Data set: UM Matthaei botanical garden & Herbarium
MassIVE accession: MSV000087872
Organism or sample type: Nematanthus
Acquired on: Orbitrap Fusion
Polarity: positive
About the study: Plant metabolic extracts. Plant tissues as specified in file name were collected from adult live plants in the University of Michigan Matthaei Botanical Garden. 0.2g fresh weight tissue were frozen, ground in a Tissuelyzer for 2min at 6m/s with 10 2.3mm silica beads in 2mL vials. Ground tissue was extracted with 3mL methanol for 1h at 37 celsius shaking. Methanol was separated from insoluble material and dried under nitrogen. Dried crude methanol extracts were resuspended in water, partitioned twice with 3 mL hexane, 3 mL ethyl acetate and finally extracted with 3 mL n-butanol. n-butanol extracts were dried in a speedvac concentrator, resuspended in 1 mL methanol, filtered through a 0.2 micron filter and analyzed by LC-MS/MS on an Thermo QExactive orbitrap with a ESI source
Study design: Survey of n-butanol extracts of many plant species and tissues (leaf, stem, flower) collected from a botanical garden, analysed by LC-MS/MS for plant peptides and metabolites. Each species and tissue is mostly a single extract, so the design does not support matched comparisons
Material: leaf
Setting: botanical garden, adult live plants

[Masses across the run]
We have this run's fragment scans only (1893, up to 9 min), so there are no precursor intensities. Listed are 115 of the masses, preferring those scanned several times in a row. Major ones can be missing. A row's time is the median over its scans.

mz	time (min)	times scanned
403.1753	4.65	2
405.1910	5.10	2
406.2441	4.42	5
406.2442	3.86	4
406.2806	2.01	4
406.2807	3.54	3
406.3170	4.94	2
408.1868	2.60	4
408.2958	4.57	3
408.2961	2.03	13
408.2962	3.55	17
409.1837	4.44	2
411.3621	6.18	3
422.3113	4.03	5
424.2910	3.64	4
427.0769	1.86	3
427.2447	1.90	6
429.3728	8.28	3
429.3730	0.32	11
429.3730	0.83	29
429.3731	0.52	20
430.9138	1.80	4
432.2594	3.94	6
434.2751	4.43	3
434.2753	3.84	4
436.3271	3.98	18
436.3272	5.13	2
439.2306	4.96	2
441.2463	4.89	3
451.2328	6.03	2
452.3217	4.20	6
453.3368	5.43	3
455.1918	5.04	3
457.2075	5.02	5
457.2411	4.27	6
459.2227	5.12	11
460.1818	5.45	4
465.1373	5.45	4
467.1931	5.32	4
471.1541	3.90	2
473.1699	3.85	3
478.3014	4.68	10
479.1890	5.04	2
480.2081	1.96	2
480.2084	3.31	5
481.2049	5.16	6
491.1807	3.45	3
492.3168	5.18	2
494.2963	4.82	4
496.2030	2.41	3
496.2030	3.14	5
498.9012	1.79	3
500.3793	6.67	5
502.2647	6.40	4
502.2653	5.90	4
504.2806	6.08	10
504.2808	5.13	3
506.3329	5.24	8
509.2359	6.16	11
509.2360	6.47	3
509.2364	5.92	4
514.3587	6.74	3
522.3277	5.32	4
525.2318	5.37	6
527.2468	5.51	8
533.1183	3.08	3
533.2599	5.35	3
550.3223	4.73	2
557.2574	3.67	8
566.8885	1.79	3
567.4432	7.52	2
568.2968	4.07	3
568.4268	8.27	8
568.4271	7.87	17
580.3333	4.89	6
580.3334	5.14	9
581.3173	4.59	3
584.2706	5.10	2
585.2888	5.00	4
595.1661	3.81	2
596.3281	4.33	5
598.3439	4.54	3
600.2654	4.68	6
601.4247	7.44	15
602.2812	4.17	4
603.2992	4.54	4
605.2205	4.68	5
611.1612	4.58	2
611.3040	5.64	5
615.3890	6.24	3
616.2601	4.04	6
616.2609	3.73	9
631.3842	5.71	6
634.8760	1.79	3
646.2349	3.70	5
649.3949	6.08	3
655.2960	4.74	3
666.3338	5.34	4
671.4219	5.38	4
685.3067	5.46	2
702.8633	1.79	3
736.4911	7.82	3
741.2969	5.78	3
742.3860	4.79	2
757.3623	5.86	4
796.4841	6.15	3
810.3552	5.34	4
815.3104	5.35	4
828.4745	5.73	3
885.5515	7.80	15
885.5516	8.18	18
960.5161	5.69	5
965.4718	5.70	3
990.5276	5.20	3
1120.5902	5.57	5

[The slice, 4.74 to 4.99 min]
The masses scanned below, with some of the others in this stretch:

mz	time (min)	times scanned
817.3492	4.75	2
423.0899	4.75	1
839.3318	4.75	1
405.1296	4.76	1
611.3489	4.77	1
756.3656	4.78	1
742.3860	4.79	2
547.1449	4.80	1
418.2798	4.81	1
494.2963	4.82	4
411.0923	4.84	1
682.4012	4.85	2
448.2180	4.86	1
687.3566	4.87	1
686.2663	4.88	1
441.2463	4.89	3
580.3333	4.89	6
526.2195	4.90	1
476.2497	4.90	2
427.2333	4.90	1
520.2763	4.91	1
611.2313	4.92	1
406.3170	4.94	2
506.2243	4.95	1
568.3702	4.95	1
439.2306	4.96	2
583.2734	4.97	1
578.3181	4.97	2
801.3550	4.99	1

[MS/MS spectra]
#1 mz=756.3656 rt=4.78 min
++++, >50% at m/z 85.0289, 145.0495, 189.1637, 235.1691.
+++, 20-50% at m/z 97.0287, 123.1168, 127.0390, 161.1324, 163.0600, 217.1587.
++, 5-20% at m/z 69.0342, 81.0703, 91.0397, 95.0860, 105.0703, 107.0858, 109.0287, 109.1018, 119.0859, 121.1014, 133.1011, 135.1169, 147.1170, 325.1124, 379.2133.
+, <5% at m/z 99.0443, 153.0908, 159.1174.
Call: By mass alone: 161.1324 C12H17+, 147.1170 C11H15+, 145.0495 C6H9O4+, 135.1169 C10H15+, 133.1011 C10H13+, 127.0390 C6H7O3+, 123.1168 C9H15+, 121.1014 C9H13+, 119.0859 C9H11+, 109.1018 C8H13+, 109.0287 C6H5O2+, 107.0858 C8H11+, 105.0703 C8H9+, 97.0287 C5H5O2+, 95.0860 C7H11+, 85.0289 C4H5O2+, 81.0703 C6H9+.

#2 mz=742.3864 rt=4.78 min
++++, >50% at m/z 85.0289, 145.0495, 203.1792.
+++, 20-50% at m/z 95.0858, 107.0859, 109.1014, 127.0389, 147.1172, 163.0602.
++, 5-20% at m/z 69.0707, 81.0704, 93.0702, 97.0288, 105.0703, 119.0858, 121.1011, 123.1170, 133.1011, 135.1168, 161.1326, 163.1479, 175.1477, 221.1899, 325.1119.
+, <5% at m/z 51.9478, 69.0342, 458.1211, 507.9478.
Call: Likely formula C33H56O17 ([M+NH4]+, ion C33H60NO17+).
Peak formulas, by exact mass: m/z 69.0707 C5H9+; m/z 81.0704 C6H9+; m/z 85.0289 C4H5O2+; m/z 93.0702 C7H9+; m/z 95.0858 C7H11+; m/z 97.0288 C5H5O2+; m/z 105.0703 C8H9+; m/z 107.0859 C8H11+; m/z 109.1014 C8H13+; m/z 119.0858 C9H11+; m/z 121.1011 C9H13+; m/z 123.1170 C9H15+; m/z 127.0389 C6H7O3+; m/z 133.1011 C10H13+; m/z 135.1168 C10H15+; m/z 145.0495 C6H9O4+; m/z 147.1172 C11H15+; m/z 161.1326 C12H17+; m/z 163.0602 C6H11O5+; m/z 163.1479 C12H19+; m/z 175.1477 C13H19+; m/z 203.1792 C15H23+; m/z 221.1899 C15H25O+; m/z 325.1119 C12H21O10+

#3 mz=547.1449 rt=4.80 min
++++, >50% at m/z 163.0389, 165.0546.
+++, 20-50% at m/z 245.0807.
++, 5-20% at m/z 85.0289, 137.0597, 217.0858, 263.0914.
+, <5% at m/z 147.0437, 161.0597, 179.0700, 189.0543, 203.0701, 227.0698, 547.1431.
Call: Tentative composition C26H27O13+.
Peak formulas, by exact mass: m/z 85.0289 C4H5O2+; m/z 137.0597 C8H9O2+; m/z 163.0389 C9H7O3+; m/z 165.0546 C9H9O3+; m/z 217.0858 C13H13O3+; m/z 245.0807 C14H13O4+; m/z 263.0914 C14H15O5+; m/z 547.1431 precursor
Ranked candidates for C26H26O13 [M+H]+: 13% O=C(C=Cc1ccc(O)c(O)c1)OC1CC(O)(C(=O)O)CC(O)C1(CO)OC(=O)C=Cc1ccc(O)c(O)c1; 87% other

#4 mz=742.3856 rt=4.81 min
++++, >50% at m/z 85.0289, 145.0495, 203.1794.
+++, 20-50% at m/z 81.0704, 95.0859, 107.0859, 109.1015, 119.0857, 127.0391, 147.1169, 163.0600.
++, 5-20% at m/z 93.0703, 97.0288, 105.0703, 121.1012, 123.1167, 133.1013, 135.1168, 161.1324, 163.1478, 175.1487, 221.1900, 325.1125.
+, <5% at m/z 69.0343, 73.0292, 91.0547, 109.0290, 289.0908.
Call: Likely formula C33H56O17 ([M+NH4]+, ion C33H60NO17+).
Peak formulas, by exact mass: m/z 81.0704 C6H9+; m/z 85.0289 C4H5O2+; m/z 93.0703 C7H9+; m/z 95.0859 C7H11+; m/z 97.0288 C5H5O2+; m/z 105.0703 C8H9+; m/z 107.0859 C8H11+; m/z 109.1015 C8H13+; m/z 119.0857 C9H11+; m/z 121.1012 C9H13+; m/z 123.1167 C9H15+; m/z 127.0391 C6H7O3+; m/z 133.1013 C10H13+; m/z 135.1168 C10H15+; m/z 145.0495 C6H9O4+; m/z 147.1169 C11H15+; m/z 161.1324 C12H17+; m/z 163.0600 C6H11O5+; m/z 163.1478 C12H19+; m/z 175.1487 C13H19+; m/z 203.1794 C15H23+; m/z 221.1900 C15H25O+; m/z 325.1125 C12H21O10+

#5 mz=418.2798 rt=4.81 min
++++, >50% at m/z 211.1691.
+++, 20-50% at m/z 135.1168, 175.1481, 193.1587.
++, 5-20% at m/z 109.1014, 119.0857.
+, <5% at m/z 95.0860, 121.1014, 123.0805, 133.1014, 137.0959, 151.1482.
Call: Ion formula C21H40NO7+; adduct and structure open.
Peak formulas, by exact mass: m/z 109.1014 C8H13+; m/z 119.0857 C9H11+; m/z 133.1014 C10H13+; m/z 135.1168 C10H15+; m/z 175.1481 C13H19+; m/z 193.1587 C13H21O+; m/z 211.1691 C13H23O2+

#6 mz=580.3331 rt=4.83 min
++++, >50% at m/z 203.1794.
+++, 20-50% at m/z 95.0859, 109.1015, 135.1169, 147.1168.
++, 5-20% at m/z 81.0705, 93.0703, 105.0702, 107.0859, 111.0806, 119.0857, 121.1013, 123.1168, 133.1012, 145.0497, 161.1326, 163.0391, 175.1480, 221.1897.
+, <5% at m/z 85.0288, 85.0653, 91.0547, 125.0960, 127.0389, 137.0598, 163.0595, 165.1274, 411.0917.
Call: Likely formula C27H46O12 ([M+NH4]+, ion C27H50NO12+). Class: Prenol lipids.
Peak formulas, by exact mass: m/z 81.0705 C6H9+; m/z 85.0653 C5H9O+; m/z 93.0703 C7H9+; m/z 95.0859 C7H11+; m/z 105.0702 C8H9+; m/z 107.0859 C8H11+; m/z 109.1015 C8H13+; m/z 111.0806 C7H11O+; m/z 119.0857 C9H11+; m/z 121.1013 C9H13+; m/z 123.1168 C9H15+; m/z 127.0389 C6H7O3+; m/z 133.1012 C10H13+; m/z 135.1169 C10H15+; m/z 145.0497 C6H9O4+; m/z 147.1168 C11H15+; m/z 161.1326 C12H17+; m/z 163.0391 C9H7O3+; m/z 163.0595 C6H11O5+; m/z 175.1480 C13H19+; m/z 203.1794 C15H23+; m/z 221.1897 C15H25O+

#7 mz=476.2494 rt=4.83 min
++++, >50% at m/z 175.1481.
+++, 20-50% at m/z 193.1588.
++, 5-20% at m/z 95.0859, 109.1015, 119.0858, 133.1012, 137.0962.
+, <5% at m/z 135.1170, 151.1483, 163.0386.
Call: Likely formula C22H34O10 ([M+NH4]+, ion C22H38NO10+).
Peak formulas, by exact mass: m/z 95.0859 C7H11+; m/z 109.1015 C8H13+; m/z 119.0858 C9H11+; m/z 133.1012 C10H13+; m/z 135.1170 C10H15+; m/z 137.0962 C9H13O+; m/z 175.1481 C13H19+; m/z 193.1588 C13H21O+
Ranked candidates for C22H34O10 [M+NH4]+: 26% CC1=CC(=O)CC(C)(C)C1CCC(C)OC1OC(COC(=O)CC(=O)O)C(O)C(O)C1O; 74% other

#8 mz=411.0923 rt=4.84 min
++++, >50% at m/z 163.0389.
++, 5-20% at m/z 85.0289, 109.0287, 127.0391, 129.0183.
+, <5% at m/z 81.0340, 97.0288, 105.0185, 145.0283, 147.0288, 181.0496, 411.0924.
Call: Ion formula C18H19O11+; adduct and structure open.
Peak formulas, by exact mass: m/z 81.0340 C5H5O+; m/z 85.0289 C4H5O2+; m/z 109.0287 C6H5O2+; m/z 127.0391 C6H7O3+; m/z 129.0183 C5H5O4+; m/z 163.0389 C9H7O3+; m/z 411.0924 precursor

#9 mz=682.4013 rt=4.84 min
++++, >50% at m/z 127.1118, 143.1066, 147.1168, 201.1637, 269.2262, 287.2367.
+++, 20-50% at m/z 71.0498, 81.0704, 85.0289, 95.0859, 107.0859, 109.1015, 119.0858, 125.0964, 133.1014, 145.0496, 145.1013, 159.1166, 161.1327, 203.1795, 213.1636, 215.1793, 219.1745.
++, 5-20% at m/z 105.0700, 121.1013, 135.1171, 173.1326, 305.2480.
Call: Likely formula C32H56O14 ([M+NH4]+, ion C32H60NO14+). Class: Prenol lipids.
Peak formulas, by exact mass: m/z 71.0498 C4H7O+; m/z 81.0704 C6H9+; m/z 85.0289 C4H5O2+; m/z 95.0859 C7H11+; m/z 105.0700 C8H9+; m/z 107.0859 C8H11+; m/z 109.1015 C8H13+; m/z 119.0858 C9H11+; m/z 121.1013 C9H13+; m/z 125.0964 C8H13O+; m/z 127.1118 C8H15O+; m/z 133.1014 C10H13+; m/z 135.1171 C10H15+; m/z 143.1066 C8H15O2+; m/z 145.0496 C6H9O4+; m/z 145.1013 C11H13+; m/z 147.1168 C11H15+; m/z 159.1166 C12H15+; m/z 161.1327 C12H17+; m/z 173.1326 C13H17+; m/z 201.1637 C15H21+; m/z 203.1795 C15H23+; m/z 213.1636 C16H21+; m/z 215.1793 C16H23+; m/z 219.1745 C15H23O+; m/z 269.2262 C20H29+; m/z 287.2367 C20H31O+; m/z 305.2480 C20H33O2+

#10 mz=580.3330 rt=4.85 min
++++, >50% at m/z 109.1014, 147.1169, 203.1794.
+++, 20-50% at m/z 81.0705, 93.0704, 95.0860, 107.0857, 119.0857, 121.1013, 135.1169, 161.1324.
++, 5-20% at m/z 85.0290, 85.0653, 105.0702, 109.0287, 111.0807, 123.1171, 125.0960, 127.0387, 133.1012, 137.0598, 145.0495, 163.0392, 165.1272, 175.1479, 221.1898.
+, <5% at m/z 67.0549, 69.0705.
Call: Likely formula C27H46O12 ([M+NH4]+, ion C27H50NO12+). Class: Prenol lipids.
Peak formulas, by exact mass: m/z 67.0549 C5H7+; m/z 69.0705 C5H9+; m/z 81.0705 C6H9+; m/z 85.0290 C4H5O2+; m/z 85.0653 C5H9O+; m/z 93.0704 C7H9+; m/z 95.0860 C7H11+; m/z 105.0702 C8H9+; m/z 107.0857 C8H11+; m/z 109.0287 C6H5O2+; m/z 109.1014 C8H13+; m/z 111.0807 C7H11O+; m/z 119.0857 C9H11+; m/z 121.1013 C9H13+; m/z 123.1171 C9H15+; m/z 125.0960 C8H13O+; m/z 127.0387 C6H7O3+; m/z 133.1012 C10H13+; m/z 135.1169 C10H15+; m/z 137.0598 C8H9O2+; m/z 145.0495 C6H9O4+; m/z 147.1169 C11H15+; m/z 161.1324 C12H17+; m/z 163.0392 C9H7O3+; m/z 165.1272 C11H17O+; m/z 175.1479 C13H19+; m/z 203.1794 C15H23+; m/z 221.1898 C15H25O+

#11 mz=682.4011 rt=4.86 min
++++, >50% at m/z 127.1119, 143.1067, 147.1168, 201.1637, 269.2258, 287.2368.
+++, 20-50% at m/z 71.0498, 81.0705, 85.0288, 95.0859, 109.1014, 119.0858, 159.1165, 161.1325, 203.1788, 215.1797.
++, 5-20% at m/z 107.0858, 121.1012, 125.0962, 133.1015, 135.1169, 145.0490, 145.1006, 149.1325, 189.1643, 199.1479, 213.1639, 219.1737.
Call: Likely formula C32H56O14 ([M+NH4]+, ion C32H60NO14+). Class: Prenol lipids.
Peak formulas, by exact mass: m/z 71.0498 C4H7O+; m/z 81.0705 C6H9+; m/z 85.0288 C4H5O2+; m/z 95.0859 C7H11+; m/z 107.0858 C8H11+; m/z 109.1014 C8H13+; m/z 119.0858 C9H11+; m/z 121.1012 C9H13+; m/z 125.0962 C8H13O+; m/z 127.1119 C8H15O+; m/z 133.1015 C10H13+; m/z 135.1169 C10H15+; m/z 143.1067 C8H15O2+; m/z 145.0490 C6H9O4+; m/z 145.1006 C11H13+; m/z 147.1168 C11H15+; m/z 149.1325 C11H17+; m/z 159.1165 C12H15+; m/z 161.1325 C12H17+; m/z 189.1643 C14H21+; m/z 199.1479 C15H19+; m/z 201.1637 C15H21+; m/z 203.1788 C15H23+; m/z 213.1639 C16H21+; m/z 215.1797 C16H23+; m/z 219.1737 C15H23O+; m/z 269.2258 C20H29+; m/z 287.2368 C20H31O+

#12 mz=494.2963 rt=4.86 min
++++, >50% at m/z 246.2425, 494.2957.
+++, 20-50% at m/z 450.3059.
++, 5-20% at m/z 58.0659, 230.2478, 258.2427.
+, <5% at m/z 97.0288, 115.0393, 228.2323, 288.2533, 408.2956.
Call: Tentative composition C23H44NO10+. This ion alone may not settle the call.
Peak formulas, by exact mass: m/z 58.0659 C3H8N+; m/z 230.2478 C14H32NO+; m/z 246.2425 C14H32NO2+; m/z 258.2427 C15H32NO2+; m/z 450.3059 C22H44NO8+ (CO2 lost); m/z 494.2957 precursor

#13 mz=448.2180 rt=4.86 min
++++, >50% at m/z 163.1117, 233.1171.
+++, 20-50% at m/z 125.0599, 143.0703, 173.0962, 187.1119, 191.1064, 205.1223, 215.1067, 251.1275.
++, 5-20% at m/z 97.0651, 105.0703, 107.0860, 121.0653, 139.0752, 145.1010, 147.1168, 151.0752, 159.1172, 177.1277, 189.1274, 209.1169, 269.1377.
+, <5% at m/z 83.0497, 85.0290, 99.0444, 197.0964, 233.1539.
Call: Likely formula C20H30O10 ([M+NH4]+, ion C20H34NO10+).
Peak formulas, by exact mass: m/z 83.0497 C5H7O+; m/z 97.0651 C6H9O+; m/z 105.0703 C8H9+; m/z 107.0860 C8H11+; m/z 121.0653 C8H9O+; m/z 125.0599 C7H9O2+; m/z 139.0752 C8H11O2+; m/z 143.0703 C7H11O3+; m/z 145.1010 C11H13+; m/z 147.1168 C11H15+; m/z 151.0752 C9H11O2+; m/z 159.1172 C12H15+; m/z 163.1117 C11H15O+; m/z 173.0962 C12H13O+; m/z 177.1277 C12H17O+; m/z 187.1119 C13H15O+; m/z 189.1274 C13H17O+; m/z 191.1064 C12H15O2+; m/z 205.1223 C13H17O2+; m/z 209.1169 C12H17O3+; m/z 215.1067 C14H15O2+; m/z 233.1171 C14H17O3+; m/z 251.1275 C14H19O4+; m/z 269.1377 C14H21O5+
Ranked candidates for C20H30O10 [M+NH4]+: 41% CC(C=CC(=O)O)=CC=CCC(OC1OC(CO)C(O)C(O)C1O)C(C)CC(=O)O; 59% other

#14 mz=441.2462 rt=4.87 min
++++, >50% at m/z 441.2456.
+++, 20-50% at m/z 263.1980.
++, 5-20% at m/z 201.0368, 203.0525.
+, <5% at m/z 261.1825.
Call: Likely formula C21H38O8 ([M+Na]+, ion C21H38NaO8+).
Peak formulas, by exact mass: m/z 201.0368 C6H10NaO6+; m/z 203.0525 C6H12NaO6+; m/z 261.1825 C15H26NaO2+; m/z 263.1980 C15H28NaO2+; m/z 441.2456 precursor

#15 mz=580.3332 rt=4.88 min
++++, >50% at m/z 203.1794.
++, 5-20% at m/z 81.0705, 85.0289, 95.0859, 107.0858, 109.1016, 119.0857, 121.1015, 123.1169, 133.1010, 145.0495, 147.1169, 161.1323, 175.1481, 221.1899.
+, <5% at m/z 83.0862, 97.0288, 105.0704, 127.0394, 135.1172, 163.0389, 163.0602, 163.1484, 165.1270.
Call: Likely formula C27H46O12 ([M+NH4]+, ion C27H50NO12+).
Peak formulas, by exact mass: m/z 81.0705 C6H9+; m/z 85.0289 C4H5O2+; m/z 95.0859 C7H11+; m/z 107.0858 C8H11+; m/z 109.1016 C8H13+; m/z 119.0857 C9H11+; m/z 121.1015 C9H13+; m/z 123.1169 C9H15+; m/z 127.0394 C6H7O3+; m/z 133.1010 C10H13+; m/z 145.0495 C6H9O4+; m/z 147.1169 C11H15+; m/z 161.1323 C12H17+; m/z 163.0389 C9H7O3+; m/z 163.0602 C6H11O5+; m/z 175.1481 C13H19+; m/z 203.1794 C15H23+; m/z 221.1899 C15H25O+

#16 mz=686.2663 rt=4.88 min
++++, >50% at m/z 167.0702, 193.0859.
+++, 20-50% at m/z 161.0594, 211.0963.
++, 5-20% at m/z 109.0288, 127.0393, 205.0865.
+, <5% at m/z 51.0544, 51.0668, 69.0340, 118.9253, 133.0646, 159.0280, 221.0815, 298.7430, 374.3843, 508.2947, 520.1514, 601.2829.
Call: Likely formula C31H40O16 ([M+NH4]+, ion C31H44NO16+).
Peak formulas, by exact mass: m/z 109.0288 C6H5O2+; m/z 127.0393 C6H7O3+; m/z 161.0594 C10H9O2+; m/z 167.0702 C9H11O3+; m/z 193.0859 C11H13O3+; m/z 205.0865 C12H13O3+; m/z 211.0963 C11H15O4+

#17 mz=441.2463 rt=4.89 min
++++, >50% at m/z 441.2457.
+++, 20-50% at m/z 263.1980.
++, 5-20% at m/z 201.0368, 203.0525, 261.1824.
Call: Likely formula C21H38O8 ([M+Na]+, ion C21H38NaO8+).
Peak formulas, by exact mass: m/z 201.0368 C6H10NaO6+; m/z 203.0525 C6H12NaO6+; m/z 261.1824 C15H26NaO2+; m/z 263.1980 C15H28NaO2+; m/z 441.2457 precursor

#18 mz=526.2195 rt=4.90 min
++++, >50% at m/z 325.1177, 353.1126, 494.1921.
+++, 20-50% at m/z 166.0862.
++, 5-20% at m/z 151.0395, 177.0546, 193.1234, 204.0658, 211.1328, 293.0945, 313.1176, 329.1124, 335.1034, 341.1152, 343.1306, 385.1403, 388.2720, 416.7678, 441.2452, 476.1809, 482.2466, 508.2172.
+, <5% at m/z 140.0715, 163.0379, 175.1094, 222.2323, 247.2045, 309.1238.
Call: Tentative composition C27H32N3O8+.
Peak formulas, by exact mass: m/z 140.0715 C7H10NO2+; m/z 151.0395 C8H7O3+; m/z 166.0862 C9H12NO2+; m/z 177.0546 C10H9O3+; m/z 204.0658 C11H10NO3+; m/z 211.1328 C12H19O3+; m/z 309.1238 C18H17N2O3+; m/z 313.1176 C17H17N2O4+; m/z 325.1177 C18H17N2O4+; m/z 329.1124 C17H17N2O5+; m/z 335.1034 C19H15N2O4+; m/z 343.1306 C21H17N3O2+•; m/z 353.1126 C19H17N2O5+; m/z 385.1403 C20H21N2O6+; m/z 476.1809 C26H26N3O6+; m/z 494.1921 C26H28N3O7+ (CH4O lost)

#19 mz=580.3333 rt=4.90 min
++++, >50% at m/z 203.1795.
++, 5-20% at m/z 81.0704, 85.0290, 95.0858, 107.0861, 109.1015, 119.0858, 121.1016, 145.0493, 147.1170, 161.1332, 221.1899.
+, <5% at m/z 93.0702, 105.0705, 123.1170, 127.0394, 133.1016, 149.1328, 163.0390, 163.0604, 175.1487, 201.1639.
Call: Likely formula C27H46O12 ([M+NH4]+, ion C27H50NO12+).
Peak formulas, by exact mass: m/z 81.0704 C6H9+; m/z 85.0290 C4H5O2+; m/z 95.0858 C7H11+; m/z 105.0705 C8H9+; m/z 107.0861 C8H11+; m/z 109.1015 C8H13+; m/z 119.0858 C9H11+; m/z 121.1016 C9H13+; m/z 127.0394 C6H7O3+; m/z 133.1016 C10H13+; m/z 145.0493 C6H9O4+; m/z 147.1170 C11H15+; m/z 161.1332 C12H17+; m/z 163.0604 C6H11O5+; m/z 203.1795 C15H23+; m/z 221.1899 C15H25O+

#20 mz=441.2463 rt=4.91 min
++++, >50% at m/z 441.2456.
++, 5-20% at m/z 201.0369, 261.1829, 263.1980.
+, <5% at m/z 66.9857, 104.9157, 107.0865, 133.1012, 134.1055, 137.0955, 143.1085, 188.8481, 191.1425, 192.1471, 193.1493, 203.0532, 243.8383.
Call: Likely formula C21H38O8 ([M+Na]+, ion C21H38NaO8+).
Peak formulas, by exact mass: m/z 107.0865 C8H11+; m/z 133.1012 C10H13+; m/z 137.0955 C9H13O+; m/z 191.1425 C13H19O+; m/z 201.0369 C6H10NaO6+; m/z 203.0532 C6H12NaO6+; m/z 261.1829 C15H26NaO2+; m/z 263.1980 C15H28NaO2+; m/z 441.2456 precursor

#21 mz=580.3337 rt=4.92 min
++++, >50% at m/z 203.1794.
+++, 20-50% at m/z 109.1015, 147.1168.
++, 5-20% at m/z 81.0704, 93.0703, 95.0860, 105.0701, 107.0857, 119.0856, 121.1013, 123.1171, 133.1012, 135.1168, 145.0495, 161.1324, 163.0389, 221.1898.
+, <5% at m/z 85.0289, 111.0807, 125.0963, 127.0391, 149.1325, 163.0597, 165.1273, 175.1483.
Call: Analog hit: Lyciumoside I | C=CC(C)(CCC=C(C)CCC=C(C)CCC=C(C)COC1OC(CO)C(O)C(O)C1O)OC1OC(CO)C(O)C(O)C1O | [M+NH4]+ | delta -68.0626 | -C5H8. So [M+NH4]+ of C27H46O12. The link is tentative.
Peak formulas, by exact mass: m/z 81.0704 C6H9+; m/z 93.0703 C7H9+; m/z 95.0860 C7H11+; m/z 107.0857 C8H11+; m/z 109.1015 C8H13+; m/z 119.0856 C9H11+; m/z 121.1013 C9H13+; m/z 123.1171 C9H15+; m/z 133.1012 C10H13+; m/z 135.1168 C10H15+; m/z 145.0495 C6H9O4+; m/z 147.1168 C11H15+; m/z 149.1325 C11H17+; m/z 161.1324 C12H17+; m/z 163.0597 C6H11O5+; m/z 175.1483 C13H19+; m/z 203.1794 C15H23+; m/z 221.1898 C15H25O+

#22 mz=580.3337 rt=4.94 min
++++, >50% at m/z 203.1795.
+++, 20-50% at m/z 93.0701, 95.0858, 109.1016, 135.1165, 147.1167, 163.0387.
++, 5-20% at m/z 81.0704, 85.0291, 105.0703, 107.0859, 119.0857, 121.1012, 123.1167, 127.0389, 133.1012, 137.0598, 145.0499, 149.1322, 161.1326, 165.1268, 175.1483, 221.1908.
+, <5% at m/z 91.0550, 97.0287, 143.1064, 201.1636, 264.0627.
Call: Likely formula C27H46O12 ([M+NH4]+, ion C27H50NO12+). Class: Prenol lipids.
Peak formulas, by exact mass: m/z 81.0704 C6H9+; m/z 85.0291 C4H5O2+; m/z 91.0550 C7H7+; m/z 93.0701 C7H9+; m/z 95.0858 C7H11+; m/z 97.0287 C5H5O2+; m/z 105.0703 C8H9+; m/z 107.0859 C8H11+; m/z 109.1016 C8H13+; m/z 119.0857 C9H11+; m/z 121.1012 C9H13+; m/z 123.1167 C9H15+; m/z 127.0389 C6H7O3+; m/z 133.1012 C10H13+; m/z 135.1165 C10H15+; m/z 137.0598 C8H9O2+; m/z 145.0499 C6H9O4+; m/z 147.1167 C11H15+; m/z 149.1322 C11H17+; m/z 161.1326 C12H17+; m/z 163.0387 C9H7O3+; m/z 165.1268 C11H17O+; m/z 175.1483 C13H19+; m/z 201.1636 C15H21+; m/z 203.1795 C15H23+; m/z 221.1908 C15H25O+

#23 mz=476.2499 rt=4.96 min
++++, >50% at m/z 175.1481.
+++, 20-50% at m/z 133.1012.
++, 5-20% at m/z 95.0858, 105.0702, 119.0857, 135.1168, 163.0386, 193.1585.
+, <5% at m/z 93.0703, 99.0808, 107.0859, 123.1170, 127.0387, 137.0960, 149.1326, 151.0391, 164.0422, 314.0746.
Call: Likely formula C22H34O10 ([M+NH4]+, ion C22H38NO10+).
Peak formulas, by exact mass: m/z 95.0858 C7H11+; m/z 105.0702 C8H9+; m/z 119.0857 C9H11+; m/z 133.1012 C10H13+; m/z 135.1168 C10H15+; m/z 163.0386 C9H7O3+; m/z 175.1481 C13H19+; m/z 193.1585 C13H21O+
Ranked candidates for C22H34O10 [M+NH4]+: 26% CC1=CC(=O)CC(C)(C)C1CCC(C)OC1OC(COC(=O)CC(=O)O)C(O)C(O)C1O; 74% other

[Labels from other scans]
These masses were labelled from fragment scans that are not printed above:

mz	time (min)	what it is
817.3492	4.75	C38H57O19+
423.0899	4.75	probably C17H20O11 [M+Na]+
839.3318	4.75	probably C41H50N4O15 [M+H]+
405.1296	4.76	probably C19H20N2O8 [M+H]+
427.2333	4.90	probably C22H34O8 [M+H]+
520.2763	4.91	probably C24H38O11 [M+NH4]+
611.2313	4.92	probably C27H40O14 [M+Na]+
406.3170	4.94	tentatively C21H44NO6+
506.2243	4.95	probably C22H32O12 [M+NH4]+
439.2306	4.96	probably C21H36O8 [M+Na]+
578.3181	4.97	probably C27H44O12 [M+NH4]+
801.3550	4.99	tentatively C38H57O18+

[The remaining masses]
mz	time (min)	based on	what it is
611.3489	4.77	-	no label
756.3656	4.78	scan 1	no label
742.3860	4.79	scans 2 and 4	probably C33H56O17 [M+NH4]+
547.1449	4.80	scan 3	tentatively C26H27O13+
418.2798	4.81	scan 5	C21H40NO7+
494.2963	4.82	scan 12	tentatively C23H44NO10+
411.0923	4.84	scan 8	C18H19O11+
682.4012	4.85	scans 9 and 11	probably C32H56O14 [M+NH4]+
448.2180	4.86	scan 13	probably C20H30O10 [M+NH4]+
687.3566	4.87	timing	probably [M+Na]+ of the molecule that gives 682.4012 (C32H56O14)
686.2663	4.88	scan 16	probably C31H40O16 [M+NH4]+
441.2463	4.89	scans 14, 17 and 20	probably C21H38O8 [M+Na]+
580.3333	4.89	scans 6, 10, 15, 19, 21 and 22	probably C27H46O12 [M+NH4]+
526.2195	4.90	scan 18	tentatively C27H32N3O8+
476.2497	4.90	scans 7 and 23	probably C22H34O10 [M+NH4]+
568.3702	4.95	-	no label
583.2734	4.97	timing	probably [M+Na]+ of the molecule that gives 578.3181 (C27H44O12)

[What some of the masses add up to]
- At 4.85 min, 2 masses probably come from one molecule, C32H56O14: 682.4012 [M+NH4]+ and 687.3566 [M+Na]+.
- At 4.97 min, 2 masses probably come from one molecule, C27H44O12: 578.3181 [M+NH4]+ and 583.2734 [M+Na]+.